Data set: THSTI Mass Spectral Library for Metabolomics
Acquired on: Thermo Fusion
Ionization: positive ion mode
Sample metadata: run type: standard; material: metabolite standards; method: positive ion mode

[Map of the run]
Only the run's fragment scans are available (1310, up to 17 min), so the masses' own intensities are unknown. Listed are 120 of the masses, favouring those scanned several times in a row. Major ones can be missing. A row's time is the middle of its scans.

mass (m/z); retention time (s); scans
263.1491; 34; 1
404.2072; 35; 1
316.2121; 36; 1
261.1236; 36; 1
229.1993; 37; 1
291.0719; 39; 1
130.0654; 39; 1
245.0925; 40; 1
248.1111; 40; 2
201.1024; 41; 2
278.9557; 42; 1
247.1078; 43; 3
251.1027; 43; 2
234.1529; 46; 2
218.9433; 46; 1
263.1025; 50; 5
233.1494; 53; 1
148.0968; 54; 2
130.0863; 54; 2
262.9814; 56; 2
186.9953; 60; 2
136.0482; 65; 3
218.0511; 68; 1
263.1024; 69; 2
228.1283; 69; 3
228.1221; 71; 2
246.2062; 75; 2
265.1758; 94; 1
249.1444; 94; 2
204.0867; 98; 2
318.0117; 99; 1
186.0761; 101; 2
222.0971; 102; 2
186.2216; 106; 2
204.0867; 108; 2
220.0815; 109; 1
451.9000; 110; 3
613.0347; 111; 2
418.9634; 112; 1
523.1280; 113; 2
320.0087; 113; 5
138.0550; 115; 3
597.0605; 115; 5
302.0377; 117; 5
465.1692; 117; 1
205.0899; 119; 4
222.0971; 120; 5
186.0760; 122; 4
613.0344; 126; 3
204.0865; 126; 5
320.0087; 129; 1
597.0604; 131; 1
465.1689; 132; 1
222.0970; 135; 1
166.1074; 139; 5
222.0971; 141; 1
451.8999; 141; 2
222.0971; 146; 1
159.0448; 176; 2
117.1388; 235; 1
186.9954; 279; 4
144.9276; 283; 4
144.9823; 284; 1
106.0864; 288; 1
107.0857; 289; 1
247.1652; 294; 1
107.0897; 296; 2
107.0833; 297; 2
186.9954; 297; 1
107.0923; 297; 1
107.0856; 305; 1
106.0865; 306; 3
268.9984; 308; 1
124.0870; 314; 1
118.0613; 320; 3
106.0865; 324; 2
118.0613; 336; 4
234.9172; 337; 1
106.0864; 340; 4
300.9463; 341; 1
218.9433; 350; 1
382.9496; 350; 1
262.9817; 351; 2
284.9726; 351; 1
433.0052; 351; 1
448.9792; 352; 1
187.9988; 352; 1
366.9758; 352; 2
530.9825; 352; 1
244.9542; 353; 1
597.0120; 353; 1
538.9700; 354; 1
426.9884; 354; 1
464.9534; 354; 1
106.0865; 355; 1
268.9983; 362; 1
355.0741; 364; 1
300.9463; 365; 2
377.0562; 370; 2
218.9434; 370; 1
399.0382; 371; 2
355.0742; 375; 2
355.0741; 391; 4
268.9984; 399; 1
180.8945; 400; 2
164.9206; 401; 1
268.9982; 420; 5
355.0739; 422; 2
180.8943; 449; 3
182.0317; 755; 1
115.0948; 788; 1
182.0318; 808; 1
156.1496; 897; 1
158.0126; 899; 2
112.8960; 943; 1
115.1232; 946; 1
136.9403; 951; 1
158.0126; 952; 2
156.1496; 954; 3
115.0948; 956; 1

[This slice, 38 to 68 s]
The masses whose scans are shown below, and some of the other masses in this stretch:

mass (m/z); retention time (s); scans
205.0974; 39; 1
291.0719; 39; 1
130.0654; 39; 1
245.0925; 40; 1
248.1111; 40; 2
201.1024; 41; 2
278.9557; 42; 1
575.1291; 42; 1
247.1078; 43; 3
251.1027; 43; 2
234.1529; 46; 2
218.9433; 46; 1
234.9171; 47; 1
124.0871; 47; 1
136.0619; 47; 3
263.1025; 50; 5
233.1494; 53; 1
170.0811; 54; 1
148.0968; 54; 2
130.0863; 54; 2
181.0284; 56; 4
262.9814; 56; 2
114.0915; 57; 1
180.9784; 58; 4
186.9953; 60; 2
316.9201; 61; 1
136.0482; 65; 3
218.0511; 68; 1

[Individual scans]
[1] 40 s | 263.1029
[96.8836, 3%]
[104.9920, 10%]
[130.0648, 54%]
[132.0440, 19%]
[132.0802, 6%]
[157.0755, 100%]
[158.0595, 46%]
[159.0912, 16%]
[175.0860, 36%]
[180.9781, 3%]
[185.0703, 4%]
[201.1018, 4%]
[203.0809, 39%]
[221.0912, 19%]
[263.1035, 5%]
Ion C13H15N2O4+, likely [M+H]+ of C13H14N2O4; structure open.
Peaks:
- 263.1035: C13H15N2O4+ (precursor)
- 221.0912: C11H13N2O3+ (C2H2O lost)
- 203.0809: C11H11N2O2+ (C2H4O2 lost)
- 175.0860: C10H11N2O+ (C3H4O3 lost)
- 159.0912: C10H11N2+
- 158.0595: C10H8NO+
- 157.0755: C10H9N2+
- 132.0802: C9H10N+
- 132.0440: C8H6NO+
- 130.0648: C9H8N+
Candidates for C13H14N2O4 [M+H]+, with the chance of each:
- CC(=O)N1C(C(=O)O)CC2(O)c3ccccc3NC12 0.40
- 2-acetamido-3-(2-oxo-1,3-dihydroindol-3-yl)propanoic acid, CC(=O)NC(CC1C(=O)Nc2ccccc21)C(=O)O 0.16
- something else 0.44

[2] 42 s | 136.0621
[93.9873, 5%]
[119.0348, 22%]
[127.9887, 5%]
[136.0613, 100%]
Ion formula C5H6N5+; adduct and structure open.
Peaks:
- 136.0613: C5H6N5+ (precursor)
- 119.0348: C5H3N4+ (NH3 lost)

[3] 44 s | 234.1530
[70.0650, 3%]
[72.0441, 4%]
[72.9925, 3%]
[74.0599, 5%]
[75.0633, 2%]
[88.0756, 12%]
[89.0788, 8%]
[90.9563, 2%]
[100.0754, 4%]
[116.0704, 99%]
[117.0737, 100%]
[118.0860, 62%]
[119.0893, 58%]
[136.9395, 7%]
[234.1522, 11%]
By mass alone: 118.0860 C5H12NO2+, 116.0704 C5H10NO2+, 88.0756 C4H10NO+.

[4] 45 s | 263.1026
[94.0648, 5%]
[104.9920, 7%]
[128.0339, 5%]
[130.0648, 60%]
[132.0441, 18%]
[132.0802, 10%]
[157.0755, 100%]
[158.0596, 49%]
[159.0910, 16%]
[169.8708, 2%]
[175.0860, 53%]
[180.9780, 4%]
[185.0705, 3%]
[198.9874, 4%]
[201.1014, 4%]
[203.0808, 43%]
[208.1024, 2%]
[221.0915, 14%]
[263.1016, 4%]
Ion C13H15N2O4+, likely [M+H]+ of C13H14N2O4; structure open. Likely class: Indoles and derivatives.
Peaks:
- 263.1016: C13H15N2O4+ (precursor)
- 221.0915: C11H13N2O3+ (C2H2O lost)
- 203.0808: C11H11N2O2+ (C2H4O2 lost)
- 201.1014: C12H13N2O+ (CH2O3 lost)
- 175.0860: C10H11N2O+ (C3H4O3 lost)
- 159.0910: C10H11N2+
- 158.0596: C10H8NO+
- 157.0755: C10H9N2+
- 132.0802: C9H10N+
- 132.0441: C8H6NO+
- 130.0648: C9H8N+
- 128.0339: C5H6NO3+
- 94.0648: C6H8N+
Candidates for C13H14N2O4 [M+H]+, with the chance of each:
- CC(=O)N1C(C(=O)O)CC2(O)c3ccccc3NC12 0.40
- 2-acetamido-3-(2-oxo-1,3-dihydroindol-3-yl)propanoic acid, CC(=O)NC(CC1C(=O)Nc2ccccc21)C(=O)O 0.16
- something else 0.44

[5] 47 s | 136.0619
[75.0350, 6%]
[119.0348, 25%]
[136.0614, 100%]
Ion formula C5H6N5+; adduct and structure open. This scan alone may not settle the call.
Peaks:
- 136.0614: C5H6N5+ (precursor)
- 119.0348: C5H3N4+ (NH3 lost)

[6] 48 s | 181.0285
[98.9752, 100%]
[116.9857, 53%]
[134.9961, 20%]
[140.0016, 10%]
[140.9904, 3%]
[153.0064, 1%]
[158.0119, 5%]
Reads as calcium adduct ion (CaC6H9N2O2+).

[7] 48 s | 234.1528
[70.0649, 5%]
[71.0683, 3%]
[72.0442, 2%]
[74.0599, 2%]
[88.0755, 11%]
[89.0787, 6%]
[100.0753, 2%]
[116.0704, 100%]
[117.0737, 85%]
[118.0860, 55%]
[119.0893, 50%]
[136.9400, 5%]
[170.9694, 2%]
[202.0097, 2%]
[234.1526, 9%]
Ion formula C10H21N2O4+; adduct and structure open. What was isolated is the M+1 isotope of that ion.

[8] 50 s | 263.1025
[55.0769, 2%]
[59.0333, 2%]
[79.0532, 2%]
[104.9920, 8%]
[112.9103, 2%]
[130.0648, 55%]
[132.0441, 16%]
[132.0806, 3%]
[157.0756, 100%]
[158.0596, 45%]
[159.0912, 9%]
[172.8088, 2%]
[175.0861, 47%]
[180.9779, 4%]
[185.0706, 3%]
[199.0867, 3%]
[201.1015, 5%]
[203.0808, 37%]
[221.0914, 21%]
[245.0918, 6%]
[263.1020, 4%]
Ion C13H15N2O4+, likely [M+H]+ of C13H14N2O4; structure open.
Peaks:
- 263.1020: C13H15N2O4+ (precursor)
- 245.0918: C13H13N2O3+ (H2O lost)
- 221.0914: C11H13N2O3+ (C2H2O lost)
- 203.0808: C11H11N2O2+ (C2H4O2 lost)
- 201.1015: C12H13N2O+ (CH2O3 lost)
- 175.0861: C10H11N2O+ (C3H4O3 lost)
- 159.0912: C10H11N2+
- 158.0596: C10H8NO+
- 157.0756: C10H9N2+
- 132.0441: C8H6NO+
- 130.0648: C9H8N+
Candidates for C13H14N2O4 [M+H]+, with the chance of each:
- CC(=O)N1C(C(=O)O)CC2(O)c3ccccc3NC12 0.40
- 2-acetamido-3-(2-oxo-1,3-dihydroindol-3-yl)propanoic acid, CC(=O)NC(CC1C(=O)Nc2ccccc21)C(=O)O 0.16
- something else 0.44

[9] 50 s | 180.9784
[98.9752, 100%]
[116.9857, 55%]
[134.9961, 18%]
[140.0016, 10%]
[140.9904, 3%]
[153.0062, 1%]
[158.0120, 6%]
Likely inorganic or metal-containing ion.

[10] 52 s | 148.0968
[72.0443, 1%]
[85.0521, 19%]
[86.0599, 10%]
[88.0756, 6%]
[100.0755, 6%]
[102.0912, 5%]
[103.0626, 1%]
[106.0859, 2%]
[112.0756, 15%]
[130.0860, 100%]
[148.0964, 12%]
Ion formula C6H14NO3+; adduct and structure open.
Peaks:
- 148.0964: C6H14NO3+ (precursor)
- 130.0860: C6H12NO2+ (H2O lost)
- 112.0756: C6H10NO+ (2 H2O lost)
- 102.0912: C5H12NO+ (CH2O2 lost)
- 100.0755: C5H10NO+ (CH4O2 lost)
- 88.0756: C4H10NO+ (C2H4O2 lost)
- 86.0599: C4H8NO+ (C2H6O2 lost)

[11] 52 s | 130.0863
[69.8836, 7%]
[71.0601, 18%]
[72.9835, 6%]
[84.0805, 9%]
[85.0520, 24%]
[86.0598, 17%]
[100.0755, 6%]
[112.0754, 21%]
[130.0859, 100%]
Ion C6H12NO2+, likely [M+H]+ of C6H11NO2; structure open.
Peaks:
- 130.0859: C6H12NO2+ (precursor)
- 112.0754: C6H10NO+ (H2O lost)
- 100.0755: C5H10NO+ (CH2O lost)
- 86.0598: C4H8NO+ (C2H4O lost)
- 84.0805: C5H10N+ (CH2O2 lost)
Candidates for C6H11NO2 [M+H]+, with the chance of each:
- Nipecotic acid, O=C(O)C1CCCNC1 0.13
- 3-hydroxy-1-methylcyclobutane-1-carboxamide, CC1(C(N)=O)CC(O)C1 0.07
- OCCN1C=COCC1 (in silico) 0.04
- something else 0.76

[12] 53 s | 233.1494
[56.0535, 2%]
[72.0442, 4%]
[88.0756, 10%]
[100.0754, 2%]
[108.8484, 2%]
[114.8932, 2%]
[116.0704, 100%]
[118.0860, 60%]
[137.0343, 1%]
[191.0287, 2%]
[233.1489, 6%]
Ion C10H21N2O4+, likely [M+H]+ of C10H20N2O4; structure open.
Peaks:
- 233.1489: C10H21N2O4+ (precursor)
- 118.0860: C5H12NO2+
- 116.0704: C5H10NO2+
- 88.0756: C4H10NO+
- 72.0442: C3H6NO+
Candidates for C10H20N2O4 [M+H]+, with the chance of each:
- 2-[bis(2-hydroxyethyl)amino]-1-morpholin-4-ylethanone, O=C(CN(CCO)CCO)N1CCOCC1 0.18
- OCCN1CCOC1C1OCCN1CCO 0.05
- something else 0.77

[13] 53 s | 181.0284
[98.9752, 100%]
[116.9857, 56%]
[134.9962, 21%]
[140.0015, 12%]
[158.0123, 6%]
Reads as calcium adduct ion (CaC6H9N2O2+).

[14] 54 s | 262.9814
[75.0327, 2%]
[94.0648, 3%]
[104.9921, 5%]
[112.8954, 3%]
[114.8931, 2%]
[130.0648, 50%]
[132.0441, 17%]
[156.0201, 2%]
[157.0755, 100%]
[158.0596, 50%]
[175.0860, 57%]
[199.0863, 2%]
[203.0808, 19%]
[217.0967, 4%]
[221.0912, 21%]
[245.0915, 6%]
No confident match or formula.

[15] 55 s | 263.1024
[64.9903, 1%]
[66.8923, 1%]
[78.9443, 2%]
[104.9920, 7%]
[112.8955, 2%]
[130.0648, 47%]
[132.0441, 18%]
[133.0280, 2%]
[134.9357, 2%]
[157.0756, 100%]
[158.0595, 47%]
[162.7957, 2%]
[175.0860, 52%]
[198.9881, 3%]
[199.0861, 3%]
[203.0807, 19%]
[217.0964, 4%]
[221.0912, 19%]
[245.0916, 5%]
Ion C13H15N2O4+, likely [M+H]+ of C13H14N2O4; structure open.
Peaks:
- 245.0916: C13H13N2O3+ (H2O lost)
- 221.0912: C11H13N2O3+ (C2H2O lost)
- 217.0964: C12H13N2O2+ (CH2O2 lost)
- 203.0807: C11H11N2O2+ (C2H4O2 lost)
- 175.0860: C10H11N2O+ (C3H4O3 lost)
- 158.0595: C10H8NO+
- 157.0756: C10H9N2+
- 132.0441: C8H6NO+
- 130.0648: C9H8N+
Candidates for C13H14N2O4 [M+H]+, with the chance of each:
- CC(=O)N1C(C(=O)O)CC2(O)c3ccccc3NC12 0.40
- 2-acetamido-3-(2-oxo-1,3-dihydroindol-3-yl)propanoic acid, CC(=O)NC(CC1C(=O)Nc2ccccc21)C(=O)O 0.16
- something else 0.44

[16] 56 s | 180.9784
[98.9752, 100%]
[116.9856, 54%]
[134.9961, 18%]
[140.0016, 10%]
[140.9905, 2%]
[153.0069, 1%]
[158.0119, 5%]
Likely inorganic or metal-containing ion.

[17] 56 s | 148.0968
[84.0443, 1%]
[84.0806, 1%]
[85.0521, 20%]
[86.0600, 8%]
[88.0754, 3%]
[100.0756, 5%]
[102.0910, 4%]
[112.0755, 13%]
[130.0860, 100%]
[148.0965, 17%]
Ion formula C6H14NO3+; adduct and structure open.
Peaks:
- 148.0965: C6H14NO3+ (precursor)
- 130.0860: C6H12NO2+ (H2O lost)
- 112.0755: C6H10NO+ (2 H2O lost)
- 102.0910: C5H12NO+ (CH2O2 lost)
- 100.0756: C5H10NO+ (CH4O2 lost)
- 86.0600: C4H8NO+ (C2H6O2 lost)

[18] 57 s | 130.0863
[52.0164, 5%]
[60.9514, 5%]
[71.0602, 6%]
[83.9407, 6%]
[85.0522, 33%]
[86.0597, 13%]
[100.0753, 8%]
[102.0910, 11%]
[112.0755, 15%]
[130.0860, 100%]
Ion formula C6H12NO2+; adduct and structure open.
Peaks:
- 130.0860: C6H12NO2+ (precursor)
- 112.0755: C6H10NO+ (H2O lost)
- 102.0910: C5H12NO+ (CO lost)
- 100.0753: C5H10NO+ (CH2O lost)
- 86.0597: C4H8NO+ (C2H4O lost)

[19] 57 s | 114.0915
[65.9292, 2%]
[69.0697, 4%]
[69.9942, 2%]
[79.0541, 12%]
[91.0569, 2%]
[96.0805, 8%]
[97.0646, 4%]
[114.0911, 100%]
Ion formula C6H12NO+; adduct and structure open.
Peaks:
- 114.0911: C6H12NO+ (precursor)
- 97.0646: C6H9O+ (NH3 lost)
- 96.0805: C6H10N+ (H2O lost)
- 79.0541: C6H7+ (H2O + NH3 lost)
- 69.0697: C5H9+ (CH3NO lost)

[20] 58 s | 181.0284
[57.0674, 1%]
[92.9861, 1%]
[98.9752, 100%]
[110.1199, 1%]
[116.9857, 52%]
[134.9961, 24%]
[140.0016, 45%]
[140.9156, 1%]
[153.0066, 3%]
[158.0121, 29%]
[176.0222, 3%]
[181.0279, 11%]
Reads as calcium adduct ion (CaC6H9N2O2+).

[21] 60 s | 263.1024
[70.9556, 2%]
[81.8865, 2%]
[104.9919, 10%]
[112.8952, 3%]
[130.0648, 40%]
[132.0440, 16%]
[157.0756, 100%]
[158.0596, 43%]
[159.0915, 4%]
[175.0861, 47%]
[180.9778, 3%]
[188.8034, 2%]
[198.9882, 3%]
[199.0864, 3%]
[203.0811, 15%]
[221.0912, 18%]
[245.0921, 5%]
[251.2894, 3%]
Ion C13H15N2O4+, likely [M+H]+ of C13H14N2O4; structure open. Likely class: Indoles and derivatives.
Peaks:
- 245.0921: C13H13N2O3+ (H2O lost)
- 221.0912: C11H13N2O3+ (C2H2O lost)
- 203.0811: C11H11N2O2+ (C2H4O2 lost)
- 175.0861: C10H11N2O+ (C3H4O3 lost)
- 158.0596: C10H8NO+
- 157.0756: C10H9N2+
- 132.0440: C8H6NO+
- 130.0648: C9H8N+
Candidates for C13H14N2O4 [M+H]+, with the chance of each:
- CC(=O)N1C(C(=O)O)CC2(O)c3ccccc3NC12 0.40
- 2-acetamido-3-(2-oxo-1,3-dihydroindol-3-yl)propanoic acid, CC(=O)NC(CC1C(=O)Nc2ccccc21)C(=O)O 0.16
- something else 0.44

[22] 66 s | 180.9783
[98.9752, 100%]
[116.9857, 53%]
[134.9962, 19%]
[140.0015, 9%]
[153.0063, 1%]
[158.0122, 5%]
Likely inorganic or metal-containing ion.

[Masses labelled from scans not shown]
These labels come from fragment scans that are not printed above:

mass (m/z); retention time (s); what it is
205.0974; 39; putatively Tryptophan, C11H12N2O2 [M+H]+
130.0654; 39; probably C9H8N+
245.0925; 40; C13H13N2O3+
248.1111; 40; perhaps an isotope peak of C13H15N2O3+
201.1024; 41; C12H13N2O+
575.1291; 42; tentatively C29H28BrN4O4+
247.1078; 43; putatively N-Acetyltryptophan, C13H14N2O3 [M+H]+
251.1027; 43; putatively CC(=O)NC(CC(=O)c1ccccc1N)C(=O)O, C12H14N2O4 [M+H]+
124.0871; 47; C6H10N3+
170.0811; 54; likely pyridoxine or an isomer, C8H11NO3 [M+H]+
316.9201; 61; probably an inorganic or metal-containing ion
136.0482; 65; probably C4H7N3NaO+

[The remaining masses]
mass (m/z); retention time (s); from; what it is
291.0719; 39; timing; probably [M+2Na-H]+ of the molecule that gives 247.1078 (putatively N-Acetyltryptophan)
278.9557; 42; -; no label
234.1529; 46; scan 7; perhaps an isotope peak of C10H21N2O4+
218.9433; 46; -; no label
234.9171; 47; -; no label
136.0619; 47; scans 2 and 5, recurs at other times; C5H6N5+ (perhaps background, or a peak's tail)
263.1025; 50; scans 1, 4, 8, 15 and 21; probably C13H14N2O4 [M+H]+
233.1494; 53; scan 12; probably C10H20N2O4 [M+H]+
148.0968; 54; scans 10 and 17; C6H14NO3+
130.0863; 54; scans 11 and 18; probably C6H11NO2 [M+H]+
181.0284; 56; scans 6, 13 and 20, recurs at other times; probably a calcium adduct ion (perhaps background, or a peak's tail)
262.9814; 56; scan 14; no label
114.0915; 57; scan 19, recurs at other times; C6H12NO+ (perhaps background, or a peak's tail)
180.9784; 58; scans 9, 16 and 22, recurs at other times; probably an inorganic or metal-containing ion (perhaps background, or a peak's tail)
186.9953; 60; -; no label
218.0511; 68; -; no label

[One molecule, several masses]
- At 43 s, 2 masses probably come from one molecule, putatively N-Acetyltryptophan (C13H14N2O3): 247.1078 [M+H]+ and 291.0719 [M+2Na-H]+.